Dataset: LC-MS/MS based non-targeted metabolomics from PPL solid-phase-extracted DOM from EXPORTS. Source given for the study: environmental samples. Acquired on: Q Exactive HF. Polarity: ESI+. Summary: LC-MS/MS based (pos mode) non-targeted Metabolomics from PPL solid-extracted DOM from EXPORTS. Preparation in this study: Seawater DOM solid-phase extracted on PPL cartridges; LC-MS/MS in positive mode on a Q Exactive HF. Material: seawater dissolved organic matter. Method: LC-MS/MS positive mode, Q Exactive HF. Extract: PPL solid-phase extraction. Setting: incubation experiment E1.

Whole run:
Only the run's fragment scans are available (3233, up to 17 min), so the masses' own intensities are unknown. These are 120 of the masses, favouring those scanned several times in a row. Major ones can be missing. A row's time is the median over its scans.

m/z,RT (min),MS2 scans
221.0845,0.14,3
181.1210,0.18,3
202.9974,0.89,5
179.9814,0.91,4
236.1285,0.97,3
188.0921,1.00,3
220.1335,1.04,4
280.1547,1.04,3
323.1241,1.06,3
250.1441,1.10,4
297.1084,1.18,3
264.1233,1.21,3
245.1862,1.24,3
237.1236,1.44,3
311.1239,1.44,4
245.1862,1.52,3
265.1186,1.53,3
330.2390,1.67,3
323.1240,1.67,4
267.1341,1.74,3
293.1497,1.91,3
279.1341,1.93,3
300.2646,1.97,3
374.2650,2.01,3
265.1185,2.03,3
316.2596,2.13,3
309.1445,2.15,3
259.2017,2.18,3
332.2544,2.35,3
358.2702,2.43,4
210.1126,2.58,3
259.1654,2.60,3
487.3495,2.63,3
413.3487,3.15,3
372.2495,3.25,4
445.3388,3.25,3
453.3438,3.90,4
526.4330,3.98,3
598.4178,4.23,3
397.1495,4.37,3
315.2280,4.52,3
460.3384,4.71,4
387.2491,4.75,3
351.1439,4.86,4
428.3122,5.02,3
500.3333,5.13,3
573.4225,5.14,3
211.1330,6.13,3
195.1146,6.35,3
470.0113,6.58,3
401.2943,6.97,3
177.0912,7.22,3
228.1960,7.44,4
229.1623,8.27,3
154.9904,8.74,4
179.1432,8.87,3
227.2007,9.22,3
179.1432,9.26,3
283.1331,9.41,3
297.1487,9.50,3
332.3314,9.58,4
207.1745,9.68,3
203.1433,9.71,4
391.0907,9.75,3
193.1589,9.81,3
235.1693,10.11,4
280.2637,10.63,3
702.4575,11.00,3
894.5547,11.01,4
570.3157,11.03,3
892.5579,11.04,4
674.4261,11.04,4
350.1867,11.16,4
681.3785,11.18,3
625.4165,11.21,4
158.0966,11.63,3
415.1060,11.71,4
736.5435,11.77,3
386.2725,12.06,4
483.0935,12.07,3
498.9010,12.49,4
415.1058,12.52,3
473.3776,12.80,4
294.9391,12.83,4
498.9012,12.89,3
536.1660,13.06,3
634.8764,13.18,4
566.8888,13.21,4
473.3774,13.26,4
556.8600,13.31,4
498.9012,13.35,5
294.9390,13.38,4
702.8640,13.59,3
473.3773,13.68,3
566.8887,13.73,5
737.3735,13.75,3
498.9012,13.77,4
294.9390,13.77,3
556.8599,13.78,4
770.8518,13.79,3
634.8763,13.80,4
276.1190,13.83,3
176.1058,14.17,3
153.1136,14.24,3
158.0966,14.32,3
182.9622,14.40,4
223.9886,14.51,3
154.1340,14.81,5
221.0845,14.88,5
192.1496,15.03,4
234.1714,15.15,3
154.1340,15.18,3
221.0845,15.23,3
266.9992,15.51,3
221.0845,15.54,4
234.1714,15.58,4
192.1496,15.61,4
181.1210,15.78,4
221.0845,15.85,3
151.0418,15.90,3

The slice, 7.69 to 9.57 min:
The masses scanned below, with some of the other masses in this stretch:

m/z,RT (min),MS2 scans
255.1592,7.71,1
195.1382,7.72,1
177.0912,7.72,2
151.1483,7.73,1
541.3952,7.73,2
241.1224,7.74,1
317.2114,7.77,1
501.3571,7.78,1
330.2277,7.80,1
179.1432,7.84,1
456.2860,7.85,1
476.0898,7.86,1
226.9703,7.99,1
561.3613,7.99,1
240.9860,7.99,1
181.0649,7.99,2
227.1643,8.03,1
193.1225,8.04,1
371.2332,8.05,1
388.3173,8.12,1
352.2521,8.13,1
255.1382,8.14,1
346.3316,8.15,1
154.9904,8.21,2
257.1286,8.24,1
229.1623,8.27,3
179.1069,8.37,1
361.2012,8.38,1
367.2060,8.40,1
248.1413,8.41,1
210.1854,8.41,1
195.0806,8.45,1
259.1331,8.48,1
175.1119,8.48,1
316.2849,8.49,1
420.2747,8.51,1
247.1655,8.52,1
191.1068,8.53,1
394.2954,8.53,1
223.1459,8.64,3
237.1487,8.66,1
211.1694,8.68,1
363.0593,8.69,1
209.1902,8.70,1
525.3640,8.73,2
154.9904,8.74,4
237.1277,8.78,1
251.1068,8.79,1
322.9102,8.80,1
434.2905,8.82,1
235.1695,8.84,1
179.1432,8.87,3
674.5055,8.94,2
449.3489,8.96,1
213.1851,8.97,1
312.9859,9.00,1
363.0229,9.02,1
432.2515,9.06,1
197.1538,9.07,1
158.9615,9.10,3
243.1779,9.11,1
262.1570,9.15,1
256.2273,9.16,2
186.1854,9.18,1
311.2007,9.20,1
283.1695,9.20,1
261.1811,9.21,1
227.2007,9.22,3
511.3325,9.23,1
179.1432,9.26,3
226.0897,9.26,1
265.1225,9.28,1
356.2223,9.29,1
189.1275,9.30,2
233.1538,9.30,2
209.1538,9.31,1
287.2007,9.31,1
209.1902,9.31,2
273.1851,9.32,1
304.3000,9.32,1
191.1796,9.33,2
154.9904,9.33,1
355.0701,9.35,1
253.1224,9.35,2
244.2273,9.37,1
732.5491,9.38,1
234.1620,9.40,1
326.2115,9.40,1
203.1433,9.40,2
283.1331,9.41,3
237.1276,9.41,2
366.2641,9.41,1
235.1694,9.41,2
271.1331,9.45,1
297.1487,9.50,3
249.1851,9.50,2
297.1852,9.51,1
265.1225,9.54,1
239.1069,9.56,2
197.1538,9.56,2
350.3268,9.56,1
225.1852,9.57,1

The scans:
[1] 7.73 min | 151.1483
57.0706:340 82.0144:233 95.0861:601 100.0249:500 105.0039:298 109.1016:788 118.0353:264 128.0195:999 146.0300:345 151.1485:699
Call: The ion is C11H19+.

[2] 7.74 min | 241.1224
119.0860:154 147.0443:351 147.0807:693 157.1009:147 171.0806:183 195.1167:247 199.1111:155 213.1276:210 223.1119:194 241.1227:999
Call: The ion is C16H17O2+.
Peak assignments: 119.0860 = C9H11+; 147.0443 = C9H7O2+; 147.0807 = C10H11O+; 157.1009 = C12H13+; 171.0806 = C12H11O+; 195.1167 = C15H15+; 213.1276 = C15H17O+; 223.1119 = C16H15O+; 241.1227 = precursor

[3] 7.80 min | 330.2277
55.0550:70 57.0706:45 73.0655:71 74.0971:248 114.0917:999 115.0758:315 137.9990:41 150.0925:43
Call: The ion is C17H32NO5+.
Peak assignments: 55.0550 = C4H7+; 57.0706 = C4H9+; 73.0655 = C4H9O+; 74.0971 = C4H12N+; 114.0917 = C6H12NO+; 115.0758 = C6H11O2+; 150.0925 = C9H12NO+

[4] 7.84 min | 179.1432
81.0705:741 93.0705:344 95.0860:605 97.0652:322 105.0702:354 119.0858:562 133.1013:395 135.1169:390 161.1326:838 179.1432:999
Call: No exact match. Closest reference: 12-Hydroxy lauric acid, O=C(O)CCCCCCCCCCCO ([M+H-2H2O]+ 181.1587), shifted by -2.0157 (-H2). That gives C12H19O+. The formula is firmer than the structure.
Peak assignments: 81.0705 = C6H9+; 93.0705 = C7H9+; 95.0860 = C7H11+; 97.0652 = C6H9O+; 105.0702 = C8H9+; 119.0858 = C9H11+; 133.1013 = C10H13+; 135.1169 = C10H15+; 161.1326 = C12H17+; 179.1432 = precursor

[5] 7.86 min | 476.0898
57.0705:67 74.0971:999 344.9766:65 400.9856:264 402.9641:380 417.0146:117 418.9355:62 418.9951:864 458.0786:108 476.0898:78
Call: Small ions: 74.0971 C4H12N+, 57.0705 C4H9+.

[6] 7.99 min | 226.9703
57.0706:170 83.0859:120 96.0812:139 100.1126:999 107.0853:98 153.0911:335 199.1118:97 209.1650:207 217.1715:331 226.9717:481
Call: No annotation.

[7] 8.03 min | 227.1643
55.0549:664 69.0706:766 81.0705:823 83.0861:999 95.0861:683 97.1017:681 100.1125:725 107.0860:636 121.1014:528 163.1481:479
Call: The ion is C13H23O3+.
Peak assignments: 55.0549 = C4H7+; 69.0706 = C5H9+; 81.0705 = C6H9+; 83.0861 = C6H11+; 95.0861 = C7H11+; 97.1017 = C7H13+; 107.0860 = C8H11+; 121.1014 = C9H13+; 163.1481 = C12H19+

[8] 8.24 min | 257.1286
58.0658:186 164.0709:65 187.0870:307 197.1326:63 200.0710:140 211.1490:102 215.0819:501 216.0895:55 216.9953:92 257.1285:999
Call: C15H16N2O2, [M+H]+: IPPD-Q or an isomer (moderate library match). CC(C)NC1=CC(=O)C(Nc2ccccc2)=CC1=O.
Peak assignments: 58.0658 = C3H8N+; 164.0709 = C9H10NO2+; 187.0870 = C11H11N2O+; 200.0710 = C12H10NO2+; 215.0819 = C12H11N2O2+; 216.0895 = C12H12N2O2+•; 257.1285 = precursor

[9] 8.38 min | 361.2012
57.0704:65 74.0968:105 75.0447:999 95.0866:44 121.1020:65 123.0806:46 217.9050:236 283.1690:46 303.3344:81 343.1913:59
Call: The ion is C21H29O5+.
Structure candidates for C21H28O5 [M+H]+, most likely first: 0.21 Cortisone, CC12CCC(=O)C=C1CCC1C2C(=O)CC2(C)C1CCC2(O)C(=O)CO; 0.79 something else
Peak assignments: 57.0704 = C4H9+; 75.0447 = C3H7O2+; 95.0866 = C7H11+; 121.1020 = C9H13+; 123.0806 = C8H11O+; 343.1913 = C21H27O4+

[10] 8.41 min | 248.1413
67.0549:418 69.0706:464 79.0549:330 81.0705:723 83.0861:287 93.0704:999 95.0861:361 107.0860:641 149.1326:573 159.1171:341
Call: The ion is C13H23KNO+. This ion alone may not settle the call.
Peak assignments: 67.0549 = C5H7+; 69.0706 = C5H9+; 79.0549 = C6H7+; 81.0705 = C6H9+; 83.0861 = C6H11+; 93.0704 = C7H9+; 95.0861 = C7H11+; 107.0860 = C8H11+; 149.1326 = C11H17+; 159.1171 = C12H15+

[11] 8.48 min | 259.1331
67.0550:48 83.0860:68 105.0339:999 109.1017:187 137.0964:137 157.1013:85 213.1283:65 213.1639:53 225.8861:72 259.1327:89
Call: The ion is C16H19O3+.
Peak assignments: 67.0550 = C5H7+; 83.0860 = C6H11+; 105.0339 = C7H5O+; 109.1017 = C8H13+; 137.0964 = C9H13O+; 157.1013 = C12H13+; 213.1283 = C15H17O+; 259.1327 = precursor

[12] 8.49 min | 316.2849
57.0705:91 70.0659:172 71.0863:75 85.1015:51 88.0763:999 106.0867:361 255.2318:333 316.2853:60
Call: Likely formula C18H37NO3 ([M+H]+, ion C18H38NO3+). Class: Fatty Acyls.
Structure candidates for C18H37NO3 [M+H]+, most likely first: 0.59 N,N-bis(2-hydroxyethyl)tetradecanamide, CCCCCCCCCCCCCC(=O)N(CCO)CCO; 0.41 something else
Peak assignments: 57.0705 = C4H9+; 70.0659 = C4H8N+; 71.0863 = C5H11+; 85.1015 = C6H13+; 88.0763 = C4H10NO+; 106.0867 = C4H12NO2+; 316.2853 = precursor

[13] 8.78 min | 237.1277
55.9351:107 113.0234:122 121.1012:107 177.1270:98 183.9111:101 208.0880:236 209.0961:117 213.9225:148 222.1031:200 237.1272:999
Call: Tentative composition C17H17O+.

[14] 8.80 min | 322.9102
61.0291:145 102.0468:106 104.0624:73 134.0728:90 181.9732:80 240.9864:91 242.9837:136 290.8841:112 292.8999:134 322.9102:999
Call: Mass differences fit CH2O to 292.8999, CH4O to 290.8841. Small ions: 61.0291 C2H5O2+.

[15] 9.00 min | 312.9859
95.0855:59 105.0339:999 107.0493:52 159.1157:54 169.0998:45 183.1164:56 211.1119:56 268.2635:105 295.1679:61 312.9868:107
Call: Small ions: 107.0493 C7H7O+, 95.0855 C7H11+. Formula candidates: C16H10BrO2+, score 0.12.

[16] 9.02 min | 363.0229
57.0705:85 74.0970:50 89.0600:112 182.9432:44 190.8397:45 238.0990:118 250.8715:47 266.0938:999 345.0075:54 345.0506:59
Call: Tentative composition C17H16BrO4+.
Structure candidates for C17H15BrO4 [M+H]+, most likely first: 0.14 3-(4-bromophenyl)-3-(3,4-dimethoxyphenyl)prop-2-enoic acid, COc1ccc(C(=CC(=O)O)c2ccc(Br)cc2)cc1OC; 0.04 3-(5-bromo-2,3-dimethoxyphenyl)-2-phenylprop-2-enoic acid, COc1cc(Br)cc(C=C(C(=O)O)c2ccccc2)c1OC; 0.82 something else
Peak assignments: 57.0705 = C4H9+; 238.0990 = C16H14O2+•; 266.0938 = C17H14O3+•

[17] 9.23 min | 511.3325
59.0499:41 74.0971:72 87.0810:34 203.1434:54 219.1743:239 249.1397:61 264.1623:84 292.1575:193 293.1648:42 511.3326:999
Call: Small ions: 87.0810 C5H11O+, 74.0971 C4H12N+.

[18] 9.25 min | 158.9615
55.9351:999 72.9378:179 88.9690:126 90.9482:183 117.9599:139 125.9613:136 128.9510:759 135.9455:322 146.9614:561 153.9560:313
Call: Reads as salt cluster ion.

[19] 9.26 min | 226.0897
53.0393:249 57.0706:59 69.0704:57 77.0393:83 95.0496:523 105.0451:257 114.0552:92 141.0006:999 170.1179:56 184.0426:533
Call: Likely formula C11H15NO2S ([M+H]+, ion C11H16NO2S+). Class: Benzene and substituted derivatives.
Structure candidates for C11H15NO2S [M+H]+, most likely first: 0.19 N-pent-4-en-2-ylbenzenesulfonamide, C=CCC(C)NS(=O)(=O)c1ccccc1; 0.81 something else
Peak assignments: 53.0393 = C4H5+; 57.0706 = C4H9+; 69.0704 = C5H9+; 77.0393 = C6H5+; 95.0496 = C6H7O+; 114.0552 = C5H8NO2+; 141.0006 = C6H5O2S+; 184.0426 = C8H10NO2S+

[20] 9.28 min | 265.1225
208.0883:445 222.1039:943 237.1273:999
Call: The ion is C18H17O2+.
Peak assignments: 208.0883 = C15H12O+•; 222.1039 = C16H14O+•; 237.1273 = C17H17O+

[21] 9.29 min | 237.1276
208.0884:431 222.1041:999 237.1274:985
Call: The ion is C17H17O+.
Peak assignments: 208.0884 = C15H12O+•; 222.1041 = C16H14O+•; 237.1274 = precursor

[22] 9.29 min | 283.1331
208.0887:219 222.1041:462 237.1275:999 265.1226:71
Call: Likely formula C18H18O3 ([M+H]+, ion C18H19O3+).
Peak assignments: 208.0887 = C15H12O+•; 222.1041 = C16H14O+•; 237.1275 = C17H17O+; 265.1226 = C18H17O2+

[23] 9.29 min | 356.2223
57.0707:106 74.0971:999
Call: The ion is C22H30NO3+.
Peak assignments: 57.0707 = C4H9+; 74.0971 = C4H12N+

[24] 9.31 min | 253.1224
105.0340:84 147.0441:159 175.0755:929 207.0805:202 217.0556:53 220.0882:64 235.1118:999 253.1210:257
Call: Likely formula C17H16O2 ([M+H]+, ion C17H17O2+).
Peak assignments: 105.0340 = C7H5O+; 147.0441 = C9H7O2+; 175.0755 = C11H11O2+; 207.0805 = C15H11O+; 235.1118 = C17H15O+; 253.1210 = precursor

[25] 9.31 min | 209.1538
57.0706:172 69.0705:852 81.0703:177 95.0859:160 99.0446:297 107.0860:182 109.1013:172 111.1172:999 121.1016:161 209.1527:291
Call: The ion is C13H21O2+.
Peak assignments: 57.0706 = C4H9+; 69.0705 = C5H9+; 81.0703 = C6H9+; 95.0859 = C7H11+; 99.0446 = C5H7O2+; 107.0860 = C8H11+; 109.1013 = C8H13+; 111.1172 = C8H15+; 121.1016 = C9H13+; 209.1527 = precursor

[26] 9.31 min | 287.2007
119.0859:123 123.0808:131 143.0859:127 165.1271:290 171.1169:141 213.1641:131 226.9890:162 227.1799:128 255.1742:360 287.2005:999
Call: The ion is C19H27O2+.
Peak assignments: 119.0859 = C9H11+; 123.0808 = C8H11O+; 143.0859 = C11H11+; 165.1271 = C11H17O+; 171.1169 = C13H15+; 213.1641 = C16H21+; 227.1799 = C17H23+; 287.2005 = precursor

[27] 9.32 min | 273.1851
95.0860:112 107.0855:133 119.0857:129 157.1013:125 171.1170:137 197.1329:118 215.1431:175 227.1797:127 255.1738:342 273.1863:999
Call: The ion is C18H25O2+.
Peak assignments: 95.0860 = C7H11+; 107.0855 = C8H11+; 119.0857 = C9H11+; 157.1013 = C12H13+; 171.1170 = C13H15+; 197.1329 = C15H17+; 215.1431 = C15H19O+; 227.1797 = C17H23+; 273.1863 = precursor

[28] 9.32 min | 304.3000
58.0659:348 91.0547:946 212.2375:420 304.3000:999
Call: Benzododecinium, CCCCCCCCCCCC[N+](C)(C)Cc1ccccc1 or a close isomer (C21H38N, [M]+). Class: Benzene and substituted derivatives.
Peak assignments: 58.0659 = C3H8N+; 91.0547 = C7H7+; 212.2375 = C14H30N+; 304.3000 = precursor

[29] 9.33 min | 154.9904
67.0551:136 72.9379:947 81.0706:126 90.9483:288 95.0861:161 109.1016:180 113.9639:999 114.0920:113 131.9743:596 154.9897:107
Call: Likely iron adduct ion: FeC4H7N2O+.

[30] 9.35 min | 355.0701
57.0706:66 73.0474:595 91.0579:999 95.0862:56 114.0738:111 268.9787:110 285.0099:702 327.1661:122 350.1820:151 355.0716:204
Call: Reads as siloxane background ion.

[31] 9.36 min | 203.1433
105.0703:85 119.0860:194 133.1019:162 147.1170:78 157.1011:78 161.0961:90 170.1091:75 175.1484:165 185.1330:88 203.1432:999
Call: The ion is C14H19O+.
Peak assignments: 105.0703 = C8H9+; 119.0860 = C9H11+; 133.1019 = C10H13+; 147.1170 = C11H15+; 157.1011 = C12H13+; 161.0961 = C11H13O+; 170.1091 = C13H14+•; 175.1484 = C13H19+; 185.1330 = C14H17+; 203.1432 = precursor

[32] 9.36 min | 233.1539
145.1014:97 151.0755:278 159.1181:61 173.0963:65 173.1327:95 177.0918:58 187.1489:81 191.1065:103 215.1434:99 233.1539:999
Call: [M+H]+ of C15H20O2; best candidate, uncertain: C=C1C(=O)OC2CC3(C)CCCC(=C)C3CC12.
Structure candidates for C15H20O2 [M+H]+, most likely first: 0.63 C=C1C(=O)OC2CC3(C)CCCC(=C)C3CC12; 0.05 Frullanolide, C=C1C(=O)OC2C3=C(C)CCCC3(C)CCC12; 0.32 something else
Peak assignments: 145.1014 = C11H13+; 151.0755 = C9H11O2+; 159.1181 = C12H15+; 173.0963 = C12H13O+; 173.1327 = C13H17+; 177.0918 = C11H13O2+; 187.1489 = C14H19+; 191.1065 = C12H15O2+; 215.1434 = C15H19O+; 233.1539 = precursor

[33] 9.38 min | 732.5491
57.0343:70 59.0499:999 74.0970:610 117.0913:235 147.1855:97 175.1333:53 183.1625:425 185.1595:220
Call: The ion is C36H78NO13+. Class: Organooxygen compounds.
Peak assignments: 57.0343 = C3H5O+; 59.0499 = C3H7O+; 117.0913 = C6H13O2+; 175.1333 = C9H19O3+

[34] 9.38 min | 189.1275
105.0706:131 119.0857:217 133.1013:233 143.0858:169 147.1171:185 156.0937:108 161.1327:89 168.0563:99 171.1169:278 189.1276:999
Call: The ion is C13H17O+.
Peak assignments: 105.0706 = C8H9+; 119.0857 = C9H11+; 133.1013 = C10H13+; 143.0858 = C11H11+; 147.1171 = C11H15+; 156.0937 = C12H12+•; 161.1327 = C12H17+; 171.1169 = C13H15+; 189.1276 = precursor

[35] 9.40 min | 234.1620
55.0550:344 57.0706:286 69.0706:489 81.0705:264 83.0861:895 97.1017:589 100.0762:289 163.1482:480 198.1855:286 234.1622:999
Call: Tentative composition C12H25ClNO+.
Structure candidates for C12H24ClNO [M+H]+, most likely first: 0.37 12-chlorododecanamide, NC(=O)CCCCCCCCCCCCl; 0.63 something else
Peak assignments: 55.0550 = C4H7+; 57.0706 = C4H9+; 69.0706 = C5H9+; 81.0705 = C6H9+; 83.0861 = C6H11+; 97.1017 = C7H13+; 100.0762 = C5H10NO+; 198.1855 = C12H24NO+; 234.1622 = precursor

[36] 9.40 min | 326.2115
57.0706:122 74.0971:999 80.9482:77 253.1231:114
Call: The ion is C21H28NO2+.
Peak assignments: 57.0706 = C4H9+; 74.0971 = C4H12N+; 253.1231 = C17H17O2+

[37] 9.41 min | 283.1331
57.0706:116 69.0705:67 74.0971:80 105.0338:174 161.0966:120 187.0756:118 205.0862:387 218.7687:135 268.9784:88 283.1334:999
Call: Likely formula C18H18O3 ([M+H]+, ion C18H19O3+).
Peak assignments: 57.0706 = C4H9+; 69.0705 = C5H9+; 105.0338 = C7H5O+; 161.0966 = C11H13O+; 187.0756 = C12H11O2+; 205.0862 = C12H13O3+; 283.1334 = precursor

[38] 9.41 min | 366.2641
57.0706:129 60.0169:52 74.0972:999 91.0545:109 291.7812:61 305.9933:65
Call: The ion is C21H36NO4+.
Peak assignments: 57.0706 = C4H9+; 74.0972 = C4H12N+; 91.0545 = C7H7+

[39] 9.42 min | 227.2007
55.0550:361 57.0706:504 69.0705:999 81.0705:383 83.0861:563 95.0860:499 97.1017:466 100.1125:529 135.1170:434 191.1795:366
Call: The ion is C14H27O2+. Class: Fatty Acyls.
Peak assignments: 55.0550 = C4H7+; 57.0706 = C4H9+; 69.0705 = C5H9+; 81.0705 = C6H9+; 83.0861 = C6H11+; 95.0860 = C7H11+; 97.1017 = C7H13+; 191.1795 = C14H23+

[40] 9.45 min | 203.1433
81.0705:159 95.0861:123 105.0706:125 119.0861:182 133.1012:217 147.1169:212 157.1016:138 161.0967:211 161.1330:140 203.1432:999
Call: The ion is C14H19O+.
Peak assignments: 81.0705 = C6H9+; 95.0861 = C7H11+; 105.0706 = C8H9+; 119.0861 = C9H11+; 133.1012 = C10H13+; 147.1169 = C11H15+; 157.1016 = C12H13+; 161.0967 = C11H13O+; 161.1330 = C12H17+; 203.1432 = precursor

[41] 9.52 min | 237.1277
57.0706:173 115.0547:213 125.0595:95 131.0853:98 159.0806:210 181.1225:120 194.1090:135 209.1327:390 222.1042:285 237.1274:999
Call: The ion is C17H17O+.
Peak assignments: 57.0706 = C4H9+; 115.0547 = C9H7+; 131.0853 = C10H11+; 159.0806 = C11H11O+; 194.1090 = C15H14+•; 209.1327 = C16H17+; 222.1042 = C16H14O+•; 237.1274 = precursor

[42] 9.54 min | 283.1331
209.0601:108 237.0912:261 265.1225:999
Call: Likely formula C18H18O3 ([M+H]+, ion C18H19O3+).
Peak assignments: 209.0601 = C14H9O2+; 237.0912 = C16H13O2+; 265.1225 = C18H17O2+

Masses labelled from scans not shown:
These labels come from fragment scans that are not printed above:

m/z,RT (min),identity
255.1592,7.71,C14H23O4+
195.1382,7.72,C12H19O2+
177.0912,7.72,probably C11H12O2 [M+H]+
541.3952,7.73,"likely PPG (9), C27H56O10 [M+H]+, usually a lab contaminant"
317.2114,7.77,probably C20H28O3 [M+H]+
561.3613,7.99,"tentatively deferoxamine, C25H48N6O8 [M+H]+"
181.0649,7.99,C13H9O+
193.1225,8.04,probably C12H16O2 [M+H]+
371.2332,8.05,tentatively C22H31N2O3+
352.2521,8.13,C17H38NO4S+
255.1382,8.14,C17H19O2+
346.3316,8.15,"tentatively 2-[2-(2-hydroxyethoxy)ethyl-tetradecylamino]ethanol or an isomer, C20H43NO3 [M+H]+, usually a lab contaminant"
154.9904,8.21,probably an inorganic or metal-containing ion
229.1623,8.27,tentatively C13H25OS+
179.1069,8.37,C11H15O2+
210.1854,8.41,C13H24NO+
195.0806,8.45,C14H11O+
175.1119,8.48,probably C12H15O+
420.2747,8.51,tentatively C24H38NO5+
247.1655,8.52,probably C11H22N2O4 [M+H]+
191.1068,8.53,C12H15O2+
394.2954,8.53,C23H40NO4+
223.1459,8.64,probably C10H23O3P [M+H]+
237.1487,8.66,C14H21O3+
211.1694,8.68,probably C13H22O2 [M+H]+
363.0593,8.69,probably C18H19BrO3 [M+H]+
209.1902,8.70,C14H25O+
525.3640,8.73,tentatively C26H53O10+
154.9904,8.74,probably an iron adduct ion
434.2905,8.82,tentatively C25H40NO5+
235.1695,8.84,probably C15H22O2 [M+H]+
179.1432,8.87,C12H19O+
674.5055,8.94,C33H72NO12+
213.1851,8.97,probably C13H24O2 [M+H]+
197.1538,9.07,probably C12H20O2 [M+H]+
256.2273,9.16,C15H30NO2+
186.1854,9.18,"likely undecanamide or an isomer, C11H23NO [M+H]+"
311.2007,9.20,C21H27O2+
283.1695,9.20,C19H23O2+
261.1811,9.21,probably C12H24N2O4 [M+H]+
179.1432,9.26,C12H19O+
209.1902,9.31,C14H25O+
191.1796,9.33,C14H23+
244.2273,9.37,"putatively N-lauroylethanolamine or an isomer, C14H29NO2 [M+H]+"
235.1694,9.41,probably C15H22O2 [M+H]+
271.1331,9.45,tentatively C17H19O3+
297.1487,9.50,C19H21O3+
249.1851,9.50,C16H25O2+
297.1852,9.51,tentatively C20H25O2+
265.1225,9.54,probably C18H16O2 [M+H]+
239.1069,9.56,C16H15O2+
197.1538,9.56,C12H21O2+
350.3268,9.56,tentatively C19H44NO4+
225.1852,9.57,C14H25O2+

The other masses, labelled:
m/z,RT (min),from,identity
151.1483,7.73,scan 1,probably C11H19+
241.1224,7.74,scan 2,C16H17O2+
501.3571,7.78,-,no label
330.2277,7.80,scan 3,C17H32NO5+
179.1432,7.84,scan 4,C12H19O+
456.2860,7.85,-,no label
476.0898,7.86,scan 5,no label
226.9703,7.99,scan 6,no label
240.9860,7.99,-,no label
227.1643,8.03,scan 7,C13H23O3+
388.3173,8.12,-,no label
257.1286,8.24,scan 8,"tentatively IPPD-Q or an isomer, C15H16N2O2 [M+H]+, usually a lab contaminant"
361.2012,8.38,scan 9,C21H29O5+
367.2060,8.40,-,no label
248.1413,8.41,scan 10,probably C13H23KNO+
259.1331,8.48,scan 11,C16H19O3+
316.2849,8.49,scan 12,probably C18H37NO3 [M+H]+
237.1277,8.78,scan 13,tentatively C17H17O+
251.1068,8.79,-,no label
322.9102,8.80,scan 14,no label
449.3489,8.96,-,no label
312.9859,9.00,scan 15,no label
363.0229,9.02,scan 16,tentatively C17H16BrO4+
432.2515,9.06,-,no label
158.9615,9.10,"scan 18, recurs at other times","probably a salt cluster ion (perhaps background, or a peak's tail)"
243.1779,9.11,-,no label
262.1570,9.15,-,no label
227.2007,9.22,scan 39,C14H27O2+
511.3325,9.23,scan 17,no label
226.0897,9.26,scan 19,probably C11H15NO2S [M+H]+
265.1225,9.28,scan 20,C18H17O2+
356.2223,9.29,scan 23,C22H30NO3+
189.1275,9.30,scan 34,C13H17O+
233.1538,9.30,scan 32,"tentatively C=C1C(=O)OC2CC3(C)CCCC(=C)C3CC12, C15H20O2 [M+H]+"
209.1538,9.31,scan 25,C13H21O2+
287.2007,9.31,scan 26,C19H27O2+
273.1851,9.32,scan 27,C18H25O2+
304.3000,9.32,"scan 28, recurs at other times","Benzododecinium or an isomer, C21H38N [M]+, usually a lab contaminant (perhaps background, or a peak's tail)"
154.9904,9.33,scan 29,probably an iron adduct ion
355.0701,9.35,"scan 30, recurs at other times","probably a siloxane background ion (perhaps background, or a peak's tail)"
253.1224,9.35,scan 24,probably C17H16O2 [M+H]+
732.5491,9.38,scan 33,C36H78NO13+
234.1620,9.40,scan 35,tentatively C12H25ClNO+
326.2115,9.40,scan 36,C21H28NO2+
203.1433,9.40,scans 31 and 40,C14H19O+
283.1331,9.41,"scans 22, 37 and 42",probably C18H18O3 [M+H]+
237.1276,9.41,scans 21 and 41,C17H17O+
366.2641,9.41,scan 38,C21H36NO4+